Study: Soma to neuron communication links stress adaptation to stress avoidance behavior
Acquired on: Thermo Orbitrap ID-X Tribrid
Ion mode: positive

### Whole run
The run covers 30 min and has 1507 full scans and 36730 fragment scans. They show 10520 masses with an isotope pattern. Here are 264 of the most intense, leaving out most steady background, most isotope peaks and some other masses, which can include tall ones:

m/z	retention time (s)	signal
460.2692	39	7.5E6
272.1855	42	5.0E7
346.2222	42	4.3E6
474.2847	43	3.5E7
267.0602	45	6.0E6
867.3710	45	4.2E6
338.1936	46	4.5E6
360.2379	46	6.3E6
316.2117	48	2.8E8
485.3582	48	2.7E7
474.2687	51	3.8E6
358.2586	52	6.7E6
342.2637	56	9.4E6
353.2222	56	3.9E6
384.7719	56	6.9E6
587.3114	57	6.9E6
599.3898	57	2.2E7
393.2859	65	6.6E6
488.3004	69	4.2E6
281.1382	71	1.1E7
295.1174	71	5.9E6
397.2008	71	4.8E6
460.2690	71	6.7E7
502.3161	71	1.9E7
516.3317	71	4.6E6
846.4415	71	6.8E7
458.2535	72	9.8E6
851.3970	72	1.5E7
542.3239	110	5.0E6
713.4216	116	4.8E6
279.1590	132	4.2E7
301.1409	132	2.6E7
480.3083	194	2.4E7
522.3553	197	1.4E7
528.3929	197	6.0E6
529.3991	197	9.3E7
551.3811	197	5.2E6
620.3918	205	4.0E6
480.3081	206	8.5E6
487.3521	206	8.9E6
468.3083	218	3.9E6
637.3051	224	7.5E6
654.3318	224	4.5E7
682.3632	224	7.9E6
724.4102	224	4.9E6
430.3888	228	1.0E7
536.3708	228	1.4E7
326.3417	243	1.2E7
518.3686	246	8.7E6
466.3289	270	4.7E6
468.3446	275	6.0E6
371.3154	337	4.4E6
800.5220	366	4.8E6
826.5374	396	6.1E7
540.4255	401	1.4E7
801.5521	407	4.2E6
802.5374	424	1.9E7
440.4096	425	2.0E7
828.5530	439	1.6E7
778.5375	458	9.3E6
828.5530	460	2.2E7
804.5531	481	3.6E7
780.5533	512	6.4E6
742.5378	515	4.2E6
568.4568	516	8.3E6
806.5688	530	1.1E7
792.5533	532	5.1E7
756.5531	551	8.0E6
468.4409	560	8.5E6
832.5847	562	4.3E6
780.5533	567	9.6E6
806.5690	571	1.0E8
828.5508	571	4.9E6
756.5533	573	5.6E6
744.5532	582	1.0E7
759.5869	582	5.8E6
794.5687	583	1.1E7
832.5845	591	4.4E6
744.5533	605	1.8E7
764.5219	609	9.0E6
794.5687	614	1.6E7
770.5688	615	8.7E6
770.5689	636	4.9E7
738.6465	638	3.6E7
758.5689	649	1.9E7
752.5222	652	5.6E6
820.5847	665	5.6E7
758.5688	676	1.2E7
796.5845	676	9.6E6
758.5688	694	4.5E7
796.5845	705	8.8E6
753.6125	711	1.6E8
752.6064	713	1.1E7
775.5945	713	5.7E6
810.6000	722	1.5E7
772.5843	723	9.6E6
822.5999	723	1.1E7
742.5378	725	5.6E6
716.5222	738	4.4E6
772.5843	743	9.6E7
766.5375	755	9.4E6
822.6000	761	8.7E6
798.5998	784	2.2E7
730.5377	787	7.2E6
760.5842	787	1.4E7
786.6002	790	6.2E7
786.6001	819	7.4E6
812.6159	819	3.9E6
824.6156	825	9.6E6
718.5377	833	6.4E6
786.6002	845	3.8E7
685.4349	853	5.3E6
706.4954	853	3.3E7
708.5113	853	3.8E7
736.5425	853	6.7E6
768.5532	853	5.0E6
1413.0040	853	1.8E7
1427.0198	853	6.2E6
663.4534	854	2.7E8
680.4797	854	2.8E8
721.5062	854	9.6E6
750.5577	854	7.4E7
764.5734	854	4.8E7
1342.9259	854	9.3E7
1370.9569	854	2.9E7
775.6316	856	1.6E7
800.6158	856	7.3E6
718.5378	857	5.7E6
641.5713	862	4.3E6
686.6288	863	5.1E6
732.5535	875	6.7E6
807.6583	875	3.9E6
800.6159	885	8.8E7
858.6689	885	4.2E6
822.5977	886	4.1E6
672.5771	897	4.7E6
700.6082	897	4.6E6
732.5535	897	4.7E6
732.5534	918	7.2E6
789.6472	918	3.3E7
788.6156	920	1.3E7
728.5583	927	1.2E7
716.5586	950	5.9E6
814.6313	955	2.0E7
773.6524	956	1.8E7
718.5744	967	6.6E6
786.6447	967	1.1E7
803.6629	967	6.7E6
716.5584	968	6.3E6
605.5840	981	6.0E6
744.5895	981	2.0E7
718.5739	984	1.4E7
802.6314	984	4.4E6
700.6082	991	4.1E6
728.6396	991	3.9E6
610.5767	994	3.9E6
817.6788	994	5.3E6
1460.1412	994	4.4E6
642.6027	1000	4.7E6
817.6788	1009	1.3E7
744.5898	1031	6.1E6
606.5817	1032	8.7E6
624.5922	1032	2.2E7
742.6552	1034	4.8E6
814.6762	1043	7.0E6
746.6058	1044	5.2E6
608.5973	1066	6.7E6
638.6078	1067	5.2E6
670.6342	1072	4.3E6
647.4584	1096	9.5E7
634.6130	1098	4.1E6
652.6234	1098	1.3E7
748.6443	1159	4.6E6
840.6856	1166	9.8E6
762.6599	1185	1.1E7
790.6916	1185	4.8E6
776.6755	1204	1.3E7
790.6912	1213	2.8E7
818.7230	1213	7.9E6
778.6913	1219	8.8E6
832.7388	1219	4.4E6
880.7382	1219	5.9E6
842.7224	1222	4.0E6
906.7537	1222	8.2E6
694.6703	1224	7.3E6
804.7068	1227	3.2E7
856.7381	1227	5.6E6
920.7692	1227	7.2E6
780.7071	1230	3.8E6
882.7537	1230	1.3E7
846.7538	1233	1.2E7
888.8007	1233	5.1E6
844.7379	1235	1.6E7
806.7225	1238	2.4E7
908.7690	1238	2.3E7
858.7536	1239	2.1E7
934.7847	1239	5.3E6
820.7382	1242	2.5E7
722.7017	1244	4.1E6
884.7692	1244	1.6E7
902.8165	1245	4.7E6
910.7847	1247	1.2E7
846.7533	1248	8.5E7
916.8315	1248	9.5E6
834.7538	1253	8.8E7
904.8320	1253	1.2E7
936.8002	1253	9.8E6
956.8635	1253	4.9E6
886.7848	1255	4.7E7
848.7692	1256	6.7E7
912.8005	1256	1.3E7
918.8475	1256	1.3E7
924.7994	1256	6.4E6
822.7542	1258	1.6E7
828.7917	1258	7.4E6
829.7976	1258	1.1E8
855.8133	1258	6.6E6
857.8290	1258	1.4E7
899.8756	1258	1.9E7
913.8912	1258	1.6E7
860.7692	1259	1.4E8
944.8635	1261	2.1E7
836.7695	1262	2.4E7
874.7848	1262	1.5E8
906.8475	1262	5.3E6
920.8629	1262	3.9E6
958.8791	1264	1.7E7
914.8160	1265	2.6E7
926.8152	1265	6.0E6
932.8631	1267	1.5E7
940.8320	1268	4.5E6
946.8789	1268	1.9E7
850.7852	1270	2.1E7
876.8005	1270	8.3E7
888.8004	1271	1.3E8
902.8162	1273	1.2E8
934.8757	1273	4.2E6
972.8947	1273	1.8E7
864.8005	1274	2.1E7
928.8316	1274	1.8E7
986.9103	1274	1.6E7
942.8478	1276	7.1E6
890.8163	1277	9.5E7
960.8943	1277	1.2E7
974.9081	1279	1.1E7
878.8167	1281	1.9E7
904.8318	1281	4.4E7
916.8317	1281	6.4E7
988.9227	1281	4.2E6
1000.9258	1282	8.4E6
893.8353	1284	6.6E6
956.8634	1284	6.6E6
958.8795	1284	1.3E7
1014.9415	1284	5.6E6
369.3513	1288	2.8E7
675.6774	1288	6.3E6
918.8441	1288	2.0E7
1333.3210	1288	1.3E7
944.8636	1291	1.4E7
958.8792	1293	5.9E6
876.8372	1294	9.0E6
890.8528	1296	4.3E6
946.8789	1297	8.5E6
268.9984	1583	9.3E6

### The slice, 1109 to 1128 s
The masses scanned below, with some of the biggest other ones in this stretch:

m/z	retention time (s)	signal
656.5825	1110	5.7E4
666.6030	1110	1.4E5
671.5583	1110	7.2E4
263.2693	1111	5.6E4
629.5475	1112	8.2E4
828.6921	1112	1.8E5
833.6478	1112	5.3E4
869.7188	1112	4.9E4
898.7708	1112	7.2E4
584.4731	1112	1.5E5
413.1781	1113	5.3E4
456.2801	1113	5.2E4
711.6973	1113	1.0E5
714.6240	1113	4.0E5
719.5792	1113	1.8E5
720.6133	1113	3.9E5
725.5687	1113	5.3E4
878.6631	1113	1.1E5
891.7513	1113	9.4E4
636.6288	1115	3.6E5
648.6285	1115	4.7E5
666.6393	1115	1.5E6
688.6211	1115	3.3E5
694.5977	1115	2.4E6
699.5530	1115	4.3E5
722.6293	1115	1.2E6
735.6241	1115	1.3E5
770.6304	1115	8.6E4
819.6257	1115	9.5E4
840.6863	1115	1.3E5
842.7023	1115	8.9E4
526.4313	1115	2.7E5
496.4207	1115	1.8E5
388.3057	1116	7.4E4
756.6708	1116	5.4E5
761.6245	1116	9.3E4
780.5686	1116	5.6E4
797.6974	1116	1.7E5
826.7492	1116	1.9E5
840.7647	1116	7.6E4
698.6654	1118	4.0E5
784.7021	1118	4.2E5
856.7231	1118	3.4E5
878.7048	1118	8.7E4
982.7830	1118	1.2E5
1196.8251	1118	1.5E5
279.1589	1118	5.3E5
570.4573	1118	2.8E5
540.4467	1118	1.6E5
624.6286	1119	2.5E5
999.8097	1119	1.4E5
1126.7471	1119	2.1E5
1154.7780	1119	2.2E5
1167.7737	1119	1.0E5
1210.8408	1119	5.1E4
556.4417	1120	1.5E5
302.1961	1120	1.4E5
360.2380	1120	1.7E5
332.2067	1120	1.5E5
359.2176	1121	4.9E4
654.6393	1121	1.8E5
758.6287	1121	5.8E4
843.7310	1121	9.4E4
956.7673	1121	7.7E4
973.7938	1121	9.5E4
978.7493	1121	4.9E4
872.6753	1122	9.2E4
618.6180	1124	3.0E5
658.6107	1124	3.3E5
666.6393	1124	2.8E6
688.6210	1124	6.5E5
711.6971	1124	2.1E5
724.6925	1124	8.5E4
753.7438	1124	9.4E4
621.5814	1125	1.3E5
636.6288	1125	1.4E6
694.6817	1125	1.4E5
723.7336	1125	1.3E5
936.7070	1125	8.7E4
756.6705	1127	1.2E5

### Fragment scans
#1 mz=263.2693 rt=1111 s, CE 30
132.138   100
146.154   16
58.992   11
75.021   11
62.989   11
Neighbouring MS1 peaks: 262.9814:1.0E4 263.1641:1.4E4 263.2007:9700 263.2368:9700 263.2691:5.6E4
Possibly a dimer of the ion at 132.138. Small ions: 146.154 C8H20NO+, 132.138 C7H18NO+.

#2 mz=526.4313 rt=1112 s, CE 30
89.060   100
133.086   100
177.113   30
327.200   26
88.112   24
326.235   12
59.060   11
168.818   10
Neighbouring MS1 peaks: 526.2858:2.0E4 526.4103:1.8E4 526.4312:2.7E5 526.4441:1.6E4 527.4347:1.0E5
Ion formula C27H60NO8+; adduct and structure open. Likely class: Organooxygen compounds.

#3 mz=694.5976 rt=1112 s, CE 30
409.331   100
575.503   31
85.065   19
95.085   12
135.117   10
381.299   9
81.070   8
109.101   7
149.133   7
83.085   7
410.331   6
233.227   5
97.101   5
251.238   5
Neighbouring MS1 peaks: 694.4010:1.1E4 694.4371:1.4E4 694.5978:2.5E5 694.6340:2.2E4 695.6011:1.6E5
Likely formula C42H76O6 ([M+NH4]+, ion C42H80NO6+). Likely class: Glycerolipids.
Peak formulas, by exact mass: 575.503 = C37H67O4+ loss of C5H13NO2; 409.331 = C25H45O4+; 381.299 = C23H41O4+; 149.133 = C11H17+; 135.117 = C10H15+; 109.101 = C8H13+; 97.101 = C7H13+; 95.085 = C7H11+; 85.065 = C5H9O+; 83.085 = C6H11+; 81.070 = C6H9+

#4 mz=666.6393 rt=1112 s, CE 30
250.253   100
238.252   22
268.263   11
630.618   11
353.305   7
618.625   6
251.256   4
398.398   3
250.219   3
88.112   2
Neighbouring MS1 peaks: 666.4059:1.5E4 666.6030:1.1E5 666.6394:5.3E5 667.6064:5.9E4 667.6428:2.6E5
Ion formula C42H84NO4+; adduct and structure open. Likely class: Sphingolipids.
Peak formulas, by exact mass: 630.618 = C42H80NO2+ loss of 2 H2O; 353.305 = C22H41O3+; 268.263 = C17H34NO+; 250.253 = C17H32N+; 238.252 = C16H32N+

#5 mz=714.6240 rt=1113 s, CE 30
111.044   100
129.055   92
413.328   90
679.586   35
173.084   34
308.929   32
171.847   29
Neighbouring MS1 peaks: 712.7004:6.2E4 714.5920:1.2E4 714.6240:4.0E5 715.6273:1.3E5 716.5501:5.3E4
Ion formula C42H84NO7+; adduct and structure open.
Peak formulas, by exact mass: 679.586 = C42H79O6+ loss of H2O + NH3; 173.084 = C11H11NO+•; 129.055 = C6H9O3+; 111.044 = C6H7O2+

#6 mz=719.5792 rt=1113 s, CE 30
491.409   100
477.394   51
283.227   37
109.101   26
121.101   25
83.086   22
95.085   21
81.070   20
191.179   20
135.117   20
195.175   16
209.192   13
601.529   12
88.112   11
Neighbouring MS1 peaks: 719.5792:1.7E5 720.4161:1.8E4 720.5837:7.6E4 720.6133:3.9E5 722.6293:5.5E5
Likely formula C42H80O7 ([M+Na]+, ion C42H80NaO7+). Another ion of the same compound would help confirm this.
Peak formulas, by exact mass: 491.409 = C31H55O4+; 477.394 = C30H53O4+; 283.227 = C17H31O3+; 195.175 = C13H23O+; 191.179 = C14H23+; 135.117 = C10H15+; 121.101 = C9H13+; 109.101 = C8H13+; 95.085 = C7H11+; 83.086 = C6H11+; 81.070 = C6H9+

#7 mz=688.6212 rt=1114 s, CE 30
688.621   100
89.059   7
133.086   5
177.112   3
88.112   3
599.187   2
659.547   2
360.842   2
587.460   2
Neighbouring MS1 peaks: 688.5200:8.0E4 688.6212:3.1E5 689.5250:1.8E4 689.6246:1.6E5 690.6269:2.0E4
A weak lead: Cer 42:1;O3, C42H83NO4, [M+Na]+.
Peak formulas, by exact mass: 688.621 = C42H83NNaO4+ precursor; 88.112 = C5H14N+

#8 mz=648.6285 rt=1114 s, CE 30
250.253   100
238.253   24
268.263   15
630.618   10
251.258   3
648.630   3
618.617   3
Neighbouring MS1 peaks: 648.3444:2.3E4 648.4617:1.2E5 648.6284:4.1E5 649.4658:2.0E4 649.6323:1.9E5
Likely formula C42H81NO3 ([M+H]+, ion C42H82NO3+). Likely class: Sphingolipids.
Peak formulas, by exact mass: 648.630 = C42H82NO3+ precursor; 630.618 = C42H80NO2+ loss of H2O; 268.263 = C17H34NO+; 250.253 = C17H32N+; 238.253 = C16H32N+

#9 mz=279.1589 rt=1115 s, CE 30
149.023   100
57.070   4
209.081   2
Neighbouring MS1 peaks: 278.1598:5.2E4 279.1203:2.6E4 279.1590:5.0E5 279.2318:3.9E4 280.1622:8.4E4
Likely formula C16H22O4 ([M+H]+, ion C16H23O4+). Likely class: Benzene and substituted derivatives.
Peak formulas, by exact mass: 149.023 = C8H5O3+ loss of C8H18O; 57.070 = C4H9+

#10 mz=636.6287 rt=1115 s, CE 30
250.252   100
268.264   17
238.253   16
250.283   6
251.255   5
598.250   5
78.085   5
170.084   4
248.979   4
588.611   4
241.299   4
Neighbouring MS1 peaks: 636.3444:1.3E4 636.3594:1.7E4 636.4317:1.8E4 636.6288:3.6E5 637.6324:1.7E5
Likely formula C41H81NO3 ([M+H]+, ion C41H82NO3+). Likely class: Sphingolipids.
Peak formulas, by exact mass: 268.264 = C17H34NO+; 250.252 = C17H32N+; 238.253 = C16H32N+

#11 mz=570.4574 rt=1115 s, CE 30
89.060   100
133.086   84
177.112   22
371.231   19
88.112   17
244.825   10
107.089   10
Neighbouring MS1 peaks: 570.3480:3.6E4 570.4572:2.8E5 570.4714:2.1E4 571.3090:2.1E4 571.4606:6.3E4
Likely formula C29H60O9 ([M+NH4]+, ion C29H64NO9+). Likely class: Organooxygen compounds.
Peak formulas, by exact mass: 177.112 = C8H17O4+; 133.086 = C6H13O3+; 89.060 = C4H9O2+
Candidates for C29H60O9 [M+NH4]+, with the chance of each: CCCCCCCCCCCC(C)OCCOCCOCCOCCOCCOCCOCCOCCO: 26%; CCCCCCCCCCCCCOCCOCCOCCOCCOCCOCCOCCOCCO: 14%; CCCCCCCCCCC(CC)OCCOCCOCCOCCOCCOCCOCCOCCO (in silico): 4%; CCCCCCC(CCCCCC)OCCOCCOCCOCCOCCOCCOCCOCCO (in silico): 3%; not listed: 53%

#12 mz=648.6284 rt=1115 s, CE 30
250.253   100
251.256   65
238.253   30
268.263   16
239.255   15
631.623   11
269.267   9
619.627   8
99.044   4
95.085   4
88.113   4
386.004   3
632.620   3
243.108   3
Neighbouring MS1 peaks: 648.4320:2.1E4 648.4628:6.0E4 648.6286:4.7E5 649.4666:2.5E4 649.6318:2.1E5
Likely formula C42H81NO3 ([M+H]+, ion C42H82NO3+). Likely class: Sphingolipids.
Peak formulas, by exact mass: 268.263 = C17H34NO+; 250.253 = C17H32N+; 238.253 = C16H32N+; 99.044 = C5H7O2+

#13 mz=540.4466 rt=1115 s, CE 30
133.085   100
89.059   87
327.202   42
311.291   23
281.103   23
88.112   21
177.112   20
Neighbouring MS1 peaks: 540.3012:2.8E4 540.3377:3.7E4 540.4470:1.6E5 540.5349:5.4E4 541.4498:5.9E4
Ion formula C28H62NO8+; adduct and structure open. Likely class: Organooxygen compounds.
Peak formulas, by exact mass: 327.202 = C14H31O8+

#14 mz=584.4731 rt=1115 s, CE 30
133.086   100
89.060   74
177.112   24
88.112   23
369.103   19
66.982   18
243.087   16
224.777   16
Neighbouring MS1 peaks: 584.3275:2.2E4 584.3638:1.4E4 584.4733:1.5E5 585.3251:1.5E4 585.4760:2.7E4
Ion formula C30H66NO9+; adduct and structure open. Likely class: Organooxygen compounds.
Peak formulas, by exact mass: 177.112 = C8H17O4+; 133.086 = C6H13O3+; 89.060 = C4H9O2+

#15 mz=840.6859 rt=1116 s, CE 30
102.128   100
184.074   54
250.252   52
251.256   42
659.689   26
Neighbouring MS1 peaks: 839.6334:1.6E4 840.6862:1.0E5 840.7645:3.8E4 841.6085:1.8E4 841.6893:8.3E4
The ion is best explained as C49H95NO7P+.
Peak formulas, by exact mass: 250.252 = C17H32N+; 184.074 = C5H15NO4P+; 102.128 = C6H16N+

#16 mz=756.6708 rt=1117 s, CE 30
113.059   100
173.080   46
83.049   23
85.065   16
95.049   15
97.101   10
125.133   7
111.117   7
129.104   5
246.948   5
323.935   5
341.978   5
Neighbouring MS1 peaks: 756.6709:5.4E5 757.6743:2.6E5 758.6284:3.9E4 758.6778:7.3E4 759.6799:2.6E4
Best ion formula, uncertain: C45H90NO7+.
Peak formulas, by exact mass: 173.080 = C8H13O4+; 125.133 = C9H17+; 113.059 = C6H9O2+; 111.117 = C8H15+; 97.101 = C7H13+; 95.049 = C6H7O+; 85.065 = C5H9O+; 83.049 = C5H7O+

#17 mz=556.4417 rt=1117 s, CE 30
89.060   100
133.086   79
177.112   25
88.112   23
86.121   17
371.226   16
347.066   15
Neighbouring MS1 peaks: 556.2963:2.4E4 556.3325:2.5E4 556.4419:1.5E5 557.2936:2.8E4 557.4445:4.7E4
Ion formula C28H62NO9+; adduct and structure open. Likely class: Organooxygen compounds.
Peak formulas, by exact mass: 371.226 = C16H35O9+ loss of C12H27N; 177.112 = C8H17O4+; 133.086 = C6H13O3+; 89.060 = C4H9O2+

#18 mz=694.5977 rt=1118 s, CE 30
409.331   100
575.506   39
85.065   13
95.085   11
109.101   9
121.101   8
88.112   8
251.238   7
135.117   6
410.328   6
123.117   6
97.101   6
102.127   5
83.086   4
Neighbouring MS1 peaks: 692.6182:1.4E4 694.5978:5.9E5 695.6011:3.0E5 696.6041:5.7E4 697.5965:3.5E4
Ion formula C42H80NO6+; adduct and structure open. Likely class: Glycerolipids.
Peak formulas, by exact mass: 575.506 = C40H65NO+•; 409.331 = C25H45O4+; 135.117 = C10H15+; 123.117 = C9H15+; 121.101 = C9H13+; 109.101 = C8H13+; 97.101 = C7H13+; 95.085 = C7H11+; 85.065 = C5H9O+; 83.086 = C6H11+

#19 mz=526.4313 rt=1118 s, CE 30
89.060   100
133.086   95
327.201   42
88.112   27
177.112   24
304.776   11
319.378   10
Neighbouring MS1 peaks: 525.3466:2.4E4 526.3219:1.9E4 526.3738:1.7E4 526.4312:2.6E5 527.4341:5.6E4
Ion formula C27H60NO8+; adduct and structure open. Likely class: Organooxygen compounds.
Peak formulas, by exact mass: 327.201 = C14H31O8+ loss of C13H29N

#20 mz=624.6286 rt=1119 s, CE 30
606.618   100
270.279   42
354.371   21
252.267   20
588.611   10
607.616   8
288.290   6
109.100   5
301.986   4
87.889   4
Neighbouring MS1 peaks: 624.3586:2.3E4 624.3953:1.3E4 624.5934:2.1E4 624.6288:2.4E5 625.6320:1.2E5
Likely formula C40H81NO3 ([M+H]+, ion C40H82NO3+). Likely class: Sphingolipids.
Peak formulas, by exact mass: 606.618 = C40H80NO2+ loss of H2O; 354.371 = C23H48NO+; 270.279 = C17H36NO+; 252.267 = C17H34N+

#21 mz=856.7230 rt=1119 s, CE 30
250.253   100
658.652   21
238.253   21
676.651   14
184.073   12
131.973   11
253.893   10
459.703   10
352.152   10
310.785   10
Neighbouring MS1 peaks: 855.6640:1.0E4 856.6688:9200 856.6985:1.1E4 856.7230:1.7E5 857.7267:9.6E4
Lipid HexCer 44:1;O3 (C50H97NO9, [M+H]+); chains and positions are not fixed.
Peak formulas, by exact mass: 676.651 = C48H84O+•; 250.253 = C17H32N+; 238.253 = C16H32N+

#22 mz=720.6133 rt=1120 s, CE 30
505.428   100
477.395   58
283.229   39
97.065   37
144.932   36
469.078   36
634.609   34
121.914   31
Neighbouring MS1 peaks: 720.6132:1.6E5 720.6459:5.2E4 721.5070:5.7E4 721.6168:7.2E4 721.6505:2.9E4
Ion formula C44H82NO6+; adduct and structure open. A better scan would help confirm this.

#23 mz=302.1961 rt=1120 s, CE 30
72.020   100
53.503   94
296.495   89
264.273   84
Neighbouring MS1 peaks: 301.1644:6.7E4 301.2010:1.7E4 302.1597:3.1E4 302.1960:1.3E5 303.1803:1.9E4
Best ion formula, uncertain: C15H28NO5+. A better scan would help confirm this. Much of the strong signal is not assigned to this ion.

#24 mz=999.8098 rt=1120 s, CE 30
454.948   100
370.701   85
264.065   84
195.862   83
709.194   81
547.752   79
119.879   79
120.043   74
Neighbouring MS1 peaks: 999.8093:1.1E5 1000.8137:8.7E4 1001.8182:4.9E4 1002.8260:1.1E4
Best ion formula, uncertain: C57H112N2O9P+. Another ion of the same compound would help confirm this. Much of the strong signal is not assigned to this ion.

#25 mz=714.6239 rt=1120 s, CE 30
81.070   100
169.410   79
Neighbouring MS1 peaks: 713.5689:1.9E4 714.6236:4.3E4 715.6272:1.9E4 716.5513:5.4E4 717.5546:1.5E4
Elutes with scan 6, and the two masses fit one molecule, C42H80O7, as [M+Na]+ there and [M+NH4]+ here. The ion is then C42H84NO7+.
Peak formulas, by exact mass: 81.070 = C6H9+

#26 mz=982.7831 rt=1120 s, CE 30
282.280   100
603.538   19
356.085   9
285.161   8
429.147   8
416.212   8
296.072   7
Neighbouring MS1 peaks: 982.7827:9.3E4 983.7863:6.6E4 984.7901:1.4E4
Best ion formula, uncertain: C57H109NO9P+.
Peak formulas, by exact mass: 285.161 = C15H26O3P+; 282.280 = C18H36NO+
Candidates for C57H108NO9P [M+H]+, with the chance of each: CCCCCCCCC=CCCCCCCCC(=O)OCC(COP(=O)(O)OCCNC(=O)CCCCCCCCCCCCCCC)OC(=O)CCCCCCCC=CCCCCCCCC: 16%; CCCCCCC=CCCCCCCCCCC(=O)OCC(COP(=O)(O)OCCNC(=O)CCCCCCCCCCCCCCC)OC(=O)CCCCCCCCCC=CCCCCCC: 3%; CCCCCCC=CCCCCCCCC(=O)OCC(COP(=O)(O)OCCNC(=O)CCCCCCCCCCCCCCC)OC(=O)CCCCCCCCCC=CCCCCCCCC: 3%; not listed: 78%

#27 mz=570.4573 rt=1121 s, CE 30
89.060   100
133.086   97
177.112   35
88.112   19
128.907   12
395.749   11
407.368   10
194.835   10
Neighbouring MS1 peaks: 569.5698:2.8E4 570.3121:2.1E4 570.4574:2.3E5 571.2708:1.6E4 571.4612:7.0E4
Likely formula C29H60O9 ([M+NH4]+, ion C29H64NO9+). Likely class: Organooxygen compounds.
Peak formulas, by exact mass: 177.112 = C8H17O4+; 133.086 = C6H13O3+; 89.060 = C4H9O2+
Candidates for C29H60O9 [M+NH4]+, with the chance of each: CCCCCCCCCCCC(C)OCCOCCOCCOCCOCCOCCOCCOCCO: 26%; CCCCCCCCCCCCCOCCOCCOCCOCCOCCOCCOCCOCCO: 14%; CCCCCCCCCCC(CC)OCCOCCOCCOCCOCCOCCOCCOCCO (in silico): 4%; CCCCCCC(CCCCCC)OCCOCCOCCOCCOCCOCCOCCOCCO (in silico): 3%; not listed: 53%

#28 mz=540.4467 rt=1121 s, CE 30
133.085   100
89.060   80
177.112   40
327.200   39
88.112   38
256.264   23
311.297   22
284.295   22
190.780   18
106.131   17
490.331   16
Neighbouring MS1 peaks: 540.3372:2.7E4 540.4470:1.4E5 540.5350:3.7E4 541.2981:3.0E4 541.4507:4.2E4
Best ion formula, uncertain: C28H62NO8+. Likely class: Organooxygen compounds. The spectrum may be mixed.
Peak formulas, by exact mass: 327.200 = C14H31O8+; 284.295 = C18H38NO+; 256.264 = C16H34NO+

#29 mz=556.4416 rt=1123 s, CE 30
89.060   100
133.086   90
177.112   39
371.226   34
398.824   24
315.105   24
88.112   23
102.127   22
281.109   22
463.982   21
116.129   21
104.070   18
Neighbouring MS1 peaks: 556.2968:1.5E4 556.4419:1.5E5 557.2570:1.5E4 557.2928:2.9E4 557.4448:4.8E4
Ion formula C28H62NO9+; adduct and structure open. Likely class: Organooxygen compounds.
Peak formulas, by exact mass: 177.112 = C8H17O4+; 133.086 = C6H13O3+; 89.060 = C4H9O2+

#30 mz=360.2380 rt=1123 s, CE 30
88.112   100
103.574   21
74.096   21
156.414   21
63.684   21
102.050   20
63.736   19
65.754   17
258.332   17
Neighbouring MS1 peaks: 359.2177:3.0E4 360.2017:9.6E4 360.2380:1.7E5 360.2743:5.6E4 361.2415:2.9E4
Best ion formula, uncertain: C18H34NO6+. A better scan would help confirm this. Much of the strong signal is not assigned to this ion.

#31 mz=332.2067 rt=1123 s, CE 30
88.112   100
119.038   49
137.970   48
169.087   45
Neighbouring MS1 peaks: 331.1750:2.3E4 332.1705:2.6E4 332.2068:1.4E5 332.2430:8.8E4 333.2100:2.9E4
Ion formula C16H30NO6+; adduct and structure open. Another ion of the same compound would help confirm this.

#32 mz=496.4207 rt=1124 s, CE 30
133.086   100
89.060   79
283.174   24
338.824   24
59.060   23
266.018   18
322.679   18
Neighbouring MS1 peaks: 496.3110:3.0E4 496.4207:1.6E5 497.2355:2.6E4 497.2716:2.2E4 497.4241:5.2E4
Likely formula C26H54O7 ([M+NH4]+, ion C26H58NO7+).
Peak formulas, by exact mass: 283.174 = C12H27O7+
Candidates for C26H54O7 [M+NH4]+, with the chance of each: 3,6,9,12,15,18-Hexaoxadotriacontan-1-ol, CCCCCCCCCCCCCCOCCOCCOCCOCCOCCOCCO: 20%; not listed: 80%

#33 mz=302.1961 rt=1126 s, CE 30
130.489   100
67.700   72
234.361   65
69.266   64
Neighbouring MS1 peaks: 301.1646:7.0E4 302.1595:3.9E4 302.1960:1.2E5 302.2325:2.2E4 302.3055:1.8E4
Best ion formula, uncertain: C15H28NO5+. A better scan would help confirm this. Much of the strong signal is not assigned to this ion.

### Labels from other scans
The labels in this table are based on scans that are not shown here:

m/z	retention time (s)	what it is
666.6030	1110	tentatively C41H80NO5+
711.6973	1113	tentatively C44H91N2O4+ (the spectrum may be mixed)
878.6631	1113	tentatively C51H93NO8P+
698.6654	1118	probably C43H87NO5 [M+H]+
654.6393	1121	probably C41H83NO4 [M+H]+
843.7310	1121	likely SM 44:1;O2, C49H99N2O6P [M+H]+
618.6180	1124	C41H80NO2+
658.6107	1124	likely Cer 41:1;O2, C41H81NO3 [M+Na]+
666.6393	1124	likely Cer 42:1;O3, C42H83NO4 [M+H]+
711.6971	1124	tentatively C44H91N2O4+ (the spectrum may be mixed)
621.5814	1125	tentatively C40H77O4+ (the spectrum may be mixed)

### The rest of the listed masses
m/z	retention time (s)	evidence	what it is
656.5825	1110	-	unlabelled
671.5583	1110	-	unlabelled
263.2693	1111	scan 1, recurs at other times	unlabelled (perhaps background, or a peak's tail)
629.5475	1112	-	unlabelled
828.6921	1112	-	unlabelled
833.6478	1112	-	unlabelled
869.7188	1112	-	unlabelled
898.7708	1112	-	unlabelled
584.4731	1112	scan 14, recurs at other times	C30H66NO9+ (perhaps background, or a peak's tail)
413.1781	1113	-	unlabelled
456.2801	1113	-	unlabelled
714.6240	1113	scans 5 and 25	probably C42H80O7 [M+NH4]+
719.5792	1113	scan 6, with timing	probably [M+Na]+ of the molecule that gives 714.6240 (C42H80O7)
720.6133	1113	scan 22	probably C44H82NO6+
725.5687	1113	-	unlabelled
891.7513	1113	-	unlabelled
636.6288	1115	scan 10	probably C41H81NO3 [M+H]+
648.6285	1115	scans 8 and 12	probably C42H81NO3 [M+H]+
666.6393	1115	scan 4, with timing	probably [M+H]+ of the molecule that gives 688.6211 (tentatively Cer 42:1;O3)
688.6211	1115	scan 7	tentatively Cer 42:1;O3, C42H83NO4 [M+Na]+
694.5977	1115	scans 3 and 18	probably C42H76O6 [M+NH4]+
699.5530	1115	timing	probably [M+Na]+ of the molecule that gives 694.5977 (C42H76O6)
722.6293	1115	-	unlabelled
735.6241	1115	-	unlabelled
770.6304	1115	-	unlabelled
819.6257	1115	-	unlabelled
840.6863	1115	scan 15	C49H95NO7P+
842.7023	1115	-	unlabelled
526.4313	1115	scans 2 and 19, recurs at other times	C27H60NO8+ (perhaps background, or a peak's tail)
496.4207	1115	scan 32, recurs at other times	probably C26H54O7 [M+NH4]+ (perhaps background, or a peak's tail)
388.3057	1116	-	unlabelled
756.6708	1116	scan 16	tentatively C45H90NO7+
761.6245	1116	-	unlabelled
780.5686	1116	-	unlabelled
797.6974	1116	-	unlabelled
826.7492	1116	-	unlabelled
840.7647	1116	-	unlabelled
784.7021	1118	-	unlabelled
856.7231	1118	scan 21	HexCer 44:1;O3, C50H97NO9 [M+H]+
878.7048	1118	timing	probably [M+Na]+ of the molecule that gives 856.7231 (HexCer 44:1;O3)
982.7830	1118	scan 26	tentatively C57H109NO9P+
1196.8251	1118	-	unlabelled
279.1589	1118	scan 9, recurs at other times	probably C16H22O4 [M+H]+ (perhaps background, or a peak's tail)
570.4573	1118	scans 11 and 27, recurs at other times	probably C29H60O9 [M+NH4]+ (perhaps background, or a peak's tail)
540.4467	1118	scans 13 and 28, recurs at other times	C28H62NO8+ (perhaps background, or a peak's tail)
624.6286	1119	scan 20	probably C40H81NO3 [M+H]+
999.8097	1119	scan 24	tentatively C57H112N2O9P+ (the spectrum may be mixed)
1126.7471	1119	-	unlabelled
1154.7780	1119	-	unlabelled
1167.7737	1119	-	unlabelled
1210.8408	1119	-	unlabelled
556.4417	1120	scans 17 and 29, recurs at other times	C28H62NO9+ (perhaps background, or a peak's tail)
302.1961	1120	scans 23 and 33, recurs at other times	tentatively C15H28NO5+ (the spectrum may be mixed) (perhaps background, or a peak's tail)
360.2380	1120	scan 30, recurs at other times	tentatively C18H34NO6+ (the spectrum may be mixed) (perhaps background, or a peak's tail)
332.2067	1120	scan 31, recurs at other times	probably C16H30NO6+ (perhaps background, or a peak's tail)
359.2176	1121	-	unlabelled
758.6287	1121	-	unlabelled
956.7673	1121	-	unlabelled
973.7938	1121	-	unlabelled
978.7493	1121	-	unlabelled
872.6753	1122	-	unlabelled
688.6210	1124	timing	probably [M+Na]+ of the molecule that gives 666.6393 (likely Cer 42:1;O3)
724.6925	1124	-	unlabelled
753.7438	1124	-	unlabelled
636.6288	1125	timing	probably [M+H]+ of the molecule that gives 658.6107 (likely Cer 41:1;O2)
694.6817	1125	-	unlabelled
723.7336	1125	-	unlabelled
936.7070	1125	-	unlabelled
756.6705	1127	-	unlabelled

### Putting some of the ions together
- At 1113 s, 2 masses probably come from one molecule, C42H80O7: 714.6240 [M+NH4]+ and 719.5792 [M+Na]+.
- At 1115 s, 2 masses probably come from one molecule, tentatively Cer 42:1;O3 (C42H83NO4): 688.6211 [M+Na]+ and 666.6393 [M+H]+.
- At 1115 s, 2 masses probably come from one molecule, C42H76O6: 694.5977 [M+NH4]+ and 699.5530 [M+Na]+.
- At 1118 s, 2 masses probably come from one molecule, HexCer 44:1;O3 (C50H97NO9): 856.7231 [M+H]+ and 878.7048 [M+Na]+.
- At 1124 s, 2 masses probably come from one molecule, likely Cer 42:1;O3 (C42H83NO4): 666.6393 [M+H]+ and 688.6210 [M+Na]+.
- At 1124 s, 2 masses probably come from one molecule, likely Cer 41:1;O2 (C41H81NO3): 658.6107 [M+Na]+ and 636.6288 [M+H]+.